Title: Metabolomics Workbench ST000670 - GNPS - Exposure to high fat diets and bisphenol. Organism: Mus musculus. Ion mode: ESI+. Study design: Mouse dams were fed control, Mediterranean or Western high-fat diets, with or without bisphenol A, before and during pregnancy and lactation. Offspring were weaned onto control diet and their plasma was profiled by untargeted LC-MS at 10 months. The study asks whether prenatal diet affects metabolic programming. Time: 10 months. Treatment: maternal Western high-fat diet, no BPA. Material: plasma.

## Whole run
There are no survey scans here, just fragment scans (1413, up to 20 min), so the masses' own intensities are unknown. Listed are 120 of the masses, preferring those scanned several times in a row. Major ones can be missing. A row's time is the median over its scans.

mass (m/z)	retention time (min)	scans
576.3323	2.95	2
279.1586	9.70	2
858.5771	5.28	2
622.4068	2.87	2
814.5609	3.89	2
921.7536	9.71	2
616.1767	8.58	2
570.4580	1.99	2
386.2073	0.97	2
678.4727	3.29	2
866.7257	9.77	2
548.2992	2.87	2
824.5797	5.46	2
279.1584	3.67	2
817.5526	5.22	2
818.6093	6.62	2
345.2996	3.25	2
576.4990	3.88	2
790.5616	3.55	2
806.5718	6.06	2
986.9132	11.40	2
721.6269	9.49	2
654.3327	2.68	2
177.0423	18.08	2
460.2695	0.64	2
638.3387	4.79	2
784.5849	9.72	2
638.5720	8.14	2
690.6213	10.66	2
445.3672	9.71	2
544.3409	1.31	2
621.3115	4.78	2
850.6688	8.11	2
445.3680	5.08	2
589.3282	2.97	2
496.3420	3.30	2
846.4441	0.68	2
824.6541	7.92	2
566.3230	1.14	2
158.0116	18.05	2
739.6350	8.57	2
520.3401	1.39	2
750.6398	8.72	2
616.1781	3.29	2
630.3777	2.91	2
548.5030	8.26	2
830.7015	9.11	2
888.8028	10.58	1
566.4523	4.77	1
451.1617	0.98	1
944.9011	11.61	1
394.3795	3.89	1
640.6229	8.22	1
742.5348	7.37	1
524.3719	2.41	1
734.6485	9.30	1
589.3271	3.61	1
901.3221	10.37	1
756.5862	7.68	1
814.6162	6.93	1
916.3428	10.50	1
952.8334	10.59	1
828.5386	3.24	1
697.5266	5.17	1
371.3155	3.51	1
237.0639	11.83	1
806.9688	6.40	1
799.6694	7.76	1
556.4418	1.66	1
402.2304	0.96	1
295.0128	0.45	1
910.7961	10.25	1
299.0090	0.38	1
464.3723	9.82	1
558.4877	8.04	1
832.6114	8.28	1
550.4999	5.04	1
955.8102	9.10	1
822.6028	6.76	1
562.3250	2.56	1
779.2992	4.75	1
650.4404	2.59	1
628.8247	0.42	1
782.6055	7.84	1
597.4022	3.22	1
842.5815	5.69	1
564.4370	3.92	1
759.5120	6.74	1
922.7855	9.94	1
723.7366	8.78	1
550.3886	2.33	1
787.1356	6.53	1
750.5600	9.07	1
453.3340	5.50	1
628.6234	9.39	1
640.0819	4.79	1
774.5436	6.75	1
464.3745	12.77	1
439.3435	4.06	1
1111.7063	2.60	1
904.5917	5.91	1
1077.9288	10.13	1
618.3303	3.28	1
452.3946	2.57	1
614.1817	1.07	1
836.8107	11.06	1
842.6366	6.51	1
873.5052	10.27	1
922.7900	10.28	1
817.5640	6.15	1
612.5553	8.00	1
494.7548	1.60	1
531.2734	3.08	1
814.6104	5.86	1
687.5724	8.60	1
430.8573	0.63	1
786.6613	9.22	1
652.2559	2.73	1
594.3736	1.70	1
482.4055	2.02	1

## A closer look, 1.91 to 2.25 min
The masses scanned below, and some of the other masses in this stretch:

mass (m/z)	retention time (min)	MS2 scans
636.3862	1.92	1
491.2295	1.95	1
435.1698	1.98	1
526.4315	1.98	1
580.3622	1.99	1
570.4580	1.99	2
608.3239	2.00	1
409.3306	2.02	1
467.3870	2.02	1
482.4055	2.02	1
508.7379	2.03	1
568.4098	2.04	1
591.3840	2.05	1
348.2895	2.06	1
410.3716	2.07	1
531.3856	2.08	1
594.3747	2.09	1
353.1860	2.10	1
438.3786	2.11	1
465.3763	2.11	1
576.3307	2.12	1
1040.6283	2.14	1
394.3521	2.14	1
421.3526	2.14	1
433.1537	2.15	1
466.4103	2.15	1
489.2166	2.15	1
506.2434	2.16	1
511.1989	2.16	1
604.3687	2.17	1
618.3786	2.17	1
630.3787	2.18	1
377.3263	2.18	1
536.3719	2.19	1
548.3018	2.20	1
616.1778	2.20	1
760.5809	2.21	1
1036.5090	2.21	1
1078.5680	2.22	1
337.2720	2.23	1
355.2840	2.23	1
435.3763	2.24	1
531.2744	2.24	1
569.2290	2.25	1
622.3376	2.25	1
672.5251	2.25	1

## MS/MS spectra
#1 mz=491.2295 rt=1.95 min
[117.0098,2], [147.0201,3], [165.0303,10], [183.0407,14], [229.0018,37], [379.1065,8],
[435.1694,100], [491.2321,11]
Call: Best ion formula, uncertain: C23H41O7P2+. Class: Benzene and substituted derivatives.
Peak assignments:
- 165.0303 C5H10O4P+
- 229.0018 C5H11O6P2+
- 379.1065 C15H25O7P2+ (C8H16 lost)
- 435.1694 C19H33O7P2+ (C4H8 lost)
- 491.2321 C23H41O7P2+ precursor

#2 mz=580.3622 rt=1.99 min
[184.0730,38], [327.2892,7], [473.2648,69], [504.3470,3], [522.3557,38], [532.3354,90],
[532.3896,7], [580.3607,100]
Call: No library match. Tentative formulas, best first: C28H55NO9P+, score 0.42.

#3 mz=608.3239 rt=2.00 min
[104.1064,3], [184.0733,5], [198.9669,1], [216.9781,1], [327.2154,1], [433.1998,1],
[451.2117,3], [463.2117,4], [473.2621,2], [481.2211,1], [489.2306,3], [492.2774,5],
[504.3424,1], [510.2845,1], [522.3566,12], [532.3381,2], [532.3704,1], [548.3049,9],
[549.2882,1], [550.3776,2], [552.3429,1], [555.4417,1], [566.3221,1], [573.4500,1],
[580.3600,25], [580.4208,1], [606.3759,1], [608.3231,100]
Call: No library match. No formula scored well. Precursor loses C2H4O2 to 548.3049. Small ions: 104.1064 C5H14NO+.

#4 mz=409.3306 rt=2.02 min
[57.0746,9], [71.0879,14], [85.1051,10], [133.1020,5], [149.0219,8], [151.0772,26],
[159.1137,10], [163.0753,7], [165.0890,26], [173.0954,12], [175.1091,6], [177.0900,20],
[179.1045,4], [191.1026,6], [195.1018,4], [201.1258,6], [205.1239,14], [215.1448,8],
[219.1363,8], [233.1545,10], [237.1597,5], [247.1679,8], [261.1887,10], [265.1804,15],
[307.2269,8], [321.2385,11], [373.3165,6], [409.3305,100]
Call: Best ion formula, uncertain: C25H45O4+. This scan alone may not settle the call.

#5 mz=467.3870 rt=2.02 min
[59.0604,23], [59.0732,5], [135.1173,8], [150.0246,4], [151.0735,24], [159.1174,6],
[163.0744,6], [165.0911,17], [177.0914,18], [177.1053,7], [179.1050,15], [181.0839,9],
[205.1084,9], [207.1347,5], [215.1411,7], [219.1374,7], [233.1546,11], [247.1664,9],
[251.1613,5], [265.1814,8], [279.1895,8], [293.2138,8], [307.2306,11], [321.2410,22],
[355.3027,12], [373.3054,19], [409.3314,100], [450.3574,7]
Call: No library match. Tentative formulas, best first: C27H51N2O4+, score 0.50. If C27H51N2O4+: fragment formulas: 450.3574 C27H48NO4+, 409.3314 C25H45O4+, 373.3054 C20H41N2O4+, 355.3027 C25H39O+, 321.2410 C20H33O3+, 293.2138 C18H29O3+, 265.1814 C16H25O3+, 247.1664 C11H23N2O4+, 233.1546 C15H21O2+, 219.1374 C14H19O2+, 215.1411 C15H19O+, 207.1347 C8H19N2O4+, 179.1050 C11H15O2+, 177.0914 C11H13O2+, 165.0911 C10H13O2+, 163.0744 C10H11O2+, 159.1174 C12H15+, 135.1173 C10H15+, 59.0604 C2H7N2+.

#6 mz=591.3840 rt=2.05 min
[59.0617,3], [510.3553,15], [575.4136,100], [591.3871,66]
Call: Best ion formula, uncertain: C29H60KO9+. Another ion of the same compound would help confirm this.

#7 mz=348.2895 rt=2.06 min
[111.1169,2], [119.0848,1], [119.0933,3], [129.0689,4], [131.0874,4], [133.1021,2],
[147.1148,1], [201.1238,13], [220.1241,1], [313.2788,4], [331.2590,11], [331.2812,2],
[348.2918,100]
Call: Best ion formula, uncertain: C22H38NO2+.

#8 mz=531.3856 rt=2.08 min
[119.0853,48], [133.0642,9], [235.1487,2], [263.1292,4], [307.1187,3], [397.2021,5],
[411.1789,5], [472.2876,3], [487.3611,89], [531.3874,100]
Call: Ion C27H56NaO8+, likely [M+Na]+ of C27H56O8; structure open. Class: Organooxygen compounds. Another ion of the same compound would help confirm this.
Peak assignments:
- 119.0853 C9H11+
- 133.0642 C9H9O+
- 531.3874 C27H56NaO8+ precursor

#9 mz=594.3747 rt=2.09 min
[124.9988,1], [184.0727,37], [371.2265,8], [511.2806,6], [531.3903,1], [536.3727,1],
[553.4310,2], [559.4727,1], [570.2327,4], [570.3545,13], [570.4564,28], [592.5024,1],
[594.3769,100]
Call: Ion C29H57NO9P+, likely [M+H]+ of C29H56NO9P; structure open.

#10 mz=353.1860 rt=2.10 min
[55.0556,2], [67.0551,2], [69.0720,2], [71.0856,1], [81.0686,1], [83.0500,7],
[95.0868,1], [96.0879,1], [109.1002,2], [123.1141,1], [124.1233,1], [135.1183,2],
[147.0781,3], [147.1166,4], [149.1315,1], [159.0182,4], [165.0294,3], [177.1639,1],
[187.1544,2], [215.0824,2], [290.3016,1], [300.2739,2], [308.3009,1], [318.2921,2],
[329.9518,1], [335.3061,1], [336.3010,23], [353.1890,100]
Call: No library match. No formula scored well. Small ions: 135.1183 C10H15+, 95.0868 C7H11+, 71.0856 C5H11+, 67.0551 C5H7+, 55.0556 C4H7+.

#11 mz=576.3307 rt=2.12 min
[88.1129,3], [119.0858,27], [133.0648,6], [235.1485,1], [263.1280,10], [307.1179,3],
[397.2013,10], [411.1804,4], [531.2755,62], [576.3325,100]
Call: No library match. Tentative formulas, best first: C28H51NO9P+, score 0.17. Precursor loses C2H7N to 531.2755. Small ions: 119.0858 C9H11+.

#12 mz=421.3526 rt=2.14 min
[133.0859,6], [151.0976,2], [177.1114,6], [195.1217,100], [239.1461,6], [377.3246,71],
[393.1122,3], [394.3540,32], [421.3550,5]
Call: Ion C23H49O6+, likely [M+H]+ of C23H48O6; structure open. Class: Organooxygen compounds.
Structure candidates for C23H48O6 [M+H]+, most likely first:
- 2-[2-[2-[2-(2-tridecoxyethoxy)ethoxy]ethoxy]ethoxy]ethanol, CCCCCCCCCCCCCOCCOCCOCCOCCOCCO (0.50)
- CC(C)CCCCCCCCCCOCCOCCOCCOCCOCCO (0.06)
- not listed (0.44)
Peak assignments:
- 195.1217 C8H19O5+
- 377.3246 C21H45O5+ (C2H4O lost)
- 421.3550 C23H49O6+ precursor

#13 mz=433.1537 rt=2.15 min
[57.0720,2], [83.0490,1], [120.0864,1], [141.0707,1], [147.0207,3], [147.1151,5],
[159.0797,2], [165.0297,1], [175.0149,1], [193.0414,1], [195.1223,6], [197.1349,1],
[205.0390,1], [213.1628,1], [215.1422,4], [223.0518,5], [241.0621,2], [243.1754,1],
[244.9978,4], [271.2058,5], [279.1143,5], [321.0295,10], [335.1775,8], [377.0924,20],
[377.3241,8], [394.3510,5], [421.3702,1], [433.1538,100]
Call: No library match. No formula scored well. Precursor loses C4H8 to 377.0924, H3PO4 to 335.1775.

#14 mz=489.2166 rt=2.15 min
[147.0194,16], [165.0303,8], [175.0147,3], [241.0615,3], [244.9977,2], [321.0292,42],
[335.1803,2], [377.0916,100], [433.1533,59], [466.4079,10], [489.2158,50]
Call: Best ion formula, uncertain: C23H39O7P2+. Another ion of the same compound would help confirm this.
Peak assignments:
- 147.0194 C5H8O3P+
- 165.0303 C5H10O4P+
- 321.0292 C11H15O7P2+ (C12H24 lost)
- 377.0916 C15H23O7P2+ (C8H16 lost)
- 433.1533 C19H31O7P2+ (C4H8 lost)
- 489.2158 C23H39O7P2+ precursor

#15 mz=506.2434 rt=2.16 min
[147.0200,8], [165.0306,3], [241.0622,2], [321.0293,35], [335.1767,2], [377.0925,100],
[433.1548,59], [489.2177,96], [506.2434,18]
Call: Ion C23H42NO7P2+, likely [M+NH4]+ of C23H38O7P2; structure open.
Structure candidates for C23H38O7P2 [M+NH4]+, most likely first:
- CC(C)(C)c1cc(C(C)(C)C)c(OP2OCC3(CO2)COP(=O)(O)OC3)c(C(C)(C)C)c1 (in silico) (0.18)
- not listed (0.82)
Peak assignments:
- 147.0200 C5H8O3P+
- 321.0293 C11H15O7P2+ (C12H27N lost)
- 377.0925 C15H23O7P2+ (C8H19N lost)
- 433.1548 C19H31O7P2+ (C4H11N lost)
- 489.2177 C23H39O7P2+ (NH3 lost)
- 506.2434 C23H42NO7P2+ precursor

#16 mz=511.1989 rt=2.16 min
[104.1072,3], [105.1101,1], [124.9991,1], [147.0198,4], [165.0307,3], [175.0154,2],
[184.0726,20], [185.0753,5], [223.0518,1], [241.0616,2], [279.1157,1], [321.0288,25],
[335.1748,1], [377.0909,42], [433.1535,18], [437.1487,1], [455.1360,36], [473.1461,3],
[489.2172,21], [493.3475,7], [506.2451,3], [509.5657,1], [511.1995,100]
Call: Comes out with scan 15, and together they fit one molecule, C23H38O7P2, as [M+NH4]+ there and [M+Na]+ here. From this scan alone: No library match. No formula scored well. Precursor loses C4H8 to 455.1360, C6H6 to 433.1535. Small ions: 104.1072 C5H14NO+.

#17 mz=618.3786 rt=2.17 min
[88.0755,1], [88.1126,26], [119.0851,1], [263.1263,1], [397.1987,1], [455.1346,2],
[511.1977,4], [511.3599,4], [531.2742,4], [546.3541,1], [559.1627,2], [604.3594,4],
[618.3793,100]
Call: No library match. Tentative formulas, best first: C38H52NO6+, score 0.11. Small ions: 88.1126 C5H14N+.

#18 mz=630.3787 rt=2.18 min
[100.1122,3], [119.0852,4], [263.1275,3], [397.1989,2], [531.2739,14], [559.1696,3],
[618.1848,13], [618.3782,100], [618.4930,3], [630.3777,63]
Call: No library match. Tentative formulas, best first: C32H57NO9P+, score 0.16; C39H52NO6+, score 0.10.

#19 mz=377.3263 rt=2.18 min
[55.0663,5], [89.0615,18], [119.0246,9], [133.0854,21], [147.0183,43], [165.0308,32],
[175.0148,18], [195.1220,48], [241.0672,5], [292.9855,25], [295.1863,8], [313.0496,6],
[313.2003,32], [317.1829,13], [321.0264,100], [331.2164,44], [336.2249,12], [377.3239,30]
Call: Ion C21H45O5+, likely [M+H]+ of C21H44O5; structure open.

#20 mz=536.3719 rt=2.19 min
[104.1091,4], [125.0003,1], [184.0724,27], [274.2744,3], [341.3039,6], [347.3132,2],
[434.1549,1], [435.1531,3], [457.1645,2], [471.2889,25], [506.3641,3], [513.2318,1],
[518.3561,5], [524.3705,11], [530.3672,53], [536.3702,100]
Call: Composition C27H55NO7P+; not identified further.

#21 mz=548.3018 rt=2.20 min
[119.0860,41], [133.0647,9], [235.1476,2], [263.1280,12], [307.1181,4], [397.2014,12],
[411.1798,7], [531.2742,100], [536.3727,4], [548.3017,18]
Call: Ion C33H42NO6+, likely [M+NH4]+ of C33H38O6; structure open.
Peak assignments:
- 119.0860 C9H11+
- 133.0647 C9H9O+
- 263.1280 C15H19O4+
- 307.1181 C16H19O6+
- 397.2014 C24H29O5+ (C9H13NO lost)
- 411.1798 C24H27O6+ (C9H15N lost)
- 531.2742 C33H39O6+ (NH3 lost)
- 548.3017 C33H42NO6+ precursor

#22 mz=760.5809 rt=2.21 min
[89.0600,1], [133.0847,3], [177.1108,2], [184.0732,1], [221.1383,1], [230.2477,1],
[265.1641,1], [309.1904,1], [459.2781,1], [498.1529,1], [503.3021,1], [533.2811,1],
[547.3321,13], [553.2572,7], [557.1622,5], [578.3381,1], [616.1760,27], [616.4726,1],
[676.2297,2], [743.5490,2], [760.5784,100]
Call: Best ion formula, uncertain: C38H82NO13+.

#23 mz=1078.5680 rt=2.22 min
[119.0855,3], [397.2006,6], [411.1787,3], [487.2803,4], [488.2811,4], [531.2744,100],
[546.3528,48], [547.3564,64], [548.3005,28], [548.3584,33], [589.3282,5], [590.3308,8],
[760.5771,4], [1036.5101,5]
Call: Appears at about the same time as scan 21, and together they fit one molecule, C33H38O6, as [M+NH4]+ there and [2M+NH4]+ here. The ion is then C66H80NO12+.

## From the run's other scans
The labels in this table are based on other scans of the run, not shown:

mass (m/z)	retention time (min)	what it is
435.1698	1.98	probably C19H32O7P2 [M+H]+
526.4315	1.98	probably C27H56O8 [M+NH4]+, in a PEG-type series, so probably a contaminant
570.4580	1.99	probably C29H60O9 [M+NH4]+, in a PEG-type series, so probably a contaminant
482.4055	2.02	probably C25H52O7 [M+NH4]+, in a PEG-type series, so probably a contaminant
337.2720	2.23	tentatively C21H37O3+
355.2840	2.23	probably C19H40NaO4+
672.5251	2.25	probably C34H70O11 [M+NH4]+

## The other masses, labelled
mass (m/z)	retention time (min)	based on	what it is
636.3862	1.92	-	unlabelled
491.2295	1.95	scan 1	tentatively C23H41O7P2+
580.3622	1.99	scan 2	unlabelled
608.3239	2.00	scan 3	unlabelled
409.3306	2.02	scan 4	tentatively C25H45O4+
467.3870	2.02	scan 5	unlabelled
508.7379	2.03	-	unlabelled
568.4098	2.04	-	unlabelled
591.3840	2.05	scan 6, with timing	probably [M+K]+ of the molecule that gives 570.4580 (C29H60O9), in a PEG-type series, so probably a contaminant
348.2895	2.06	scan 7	tentatively C22H38NO2+
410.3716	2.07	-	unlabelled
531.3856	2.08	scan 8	probably C27H56O8 [M+Na]+
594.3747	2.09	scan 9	probably C29H56NO9P [M+H]+
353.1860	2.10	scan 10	unlabelled
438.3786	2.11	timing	probably [M+NH4]+ of the molecule that gives 421.3526 (C23H48O6)
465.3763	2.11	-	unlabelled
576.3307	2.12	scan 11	unlabelled
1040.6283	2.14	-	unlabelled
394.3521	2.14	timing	probably [M+NH4]+ of the molecule that gives 377.3263 (C21H44O5)
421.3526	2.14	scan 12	probably C23H48O6 [M+H]+
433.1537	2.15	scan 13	unlabelled
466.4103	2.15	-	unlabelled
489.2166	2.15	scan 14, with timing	probably [M+H]+ of the molecule that gives 506.2434 (C23H38O7P2)
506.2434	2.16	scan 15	probably C23H38O7P2 [M+NH4]+
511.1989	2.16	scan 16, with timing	probably [M+Na]+ of the molecule that gives 506.2434 (C23H38O7P2)
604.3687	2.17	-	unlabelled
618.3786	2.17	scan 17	unlabelled
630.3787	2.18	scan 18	unlabelled
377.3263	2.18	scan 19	probably C21H44O5 [M+H]+
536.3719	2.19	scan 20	probably C27H55NO7P+
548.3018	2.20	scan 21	probably C33H38O6 [M+NH4]+
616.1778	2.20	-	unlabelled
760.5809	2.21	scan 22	tentatively C38H82NO13+
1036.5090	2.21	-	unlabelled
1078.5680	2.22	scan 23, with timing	probably [2M+NH4]+ of the molecule that gives 548.3018 (C33H38O6)
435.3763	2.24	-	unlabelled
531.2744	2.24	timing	probably [M+H]+ of the molecule that gives 548.3018 (C33H38O6)
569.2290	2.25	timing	probably [M+K]+ of the molecule that gives 548.3018 (C33H38O6)
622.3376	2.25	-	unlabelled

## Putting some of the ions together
- At 1.99 min, 2 masses probably come from one molecule, C29H60O9, in a PEG-type series, so probably a contaminant: 570.4580 [M+NH4]+ and 591.3840 [M+K]+.
- At 2.14 min, 2 masses probably come from one molecule, C23H48O6: 421.3526 [M+H]+ and 438.3786 [M+NH4]+.
- At 2.16 min, 3 masses probably come from one molecule, C23H38O7P2: 506.2434 [M+NH4]+, 489.2166 [M+H]+ and 511.1989 [M+Na]+.
- At 2.18 min, 2 masses probably come from one molecule, C21H44O5: 377.3263 [M+H]+ and 394.3521 [M+NH4]+.
- At 2.20 min, 4 masses probably come from one molecule, C33H38O6: 548.3018 [M+NH4]+, 531.2744 [M+H]+, 569.2290 [M+K]+ and 1078.5680 [2M+NH4]+.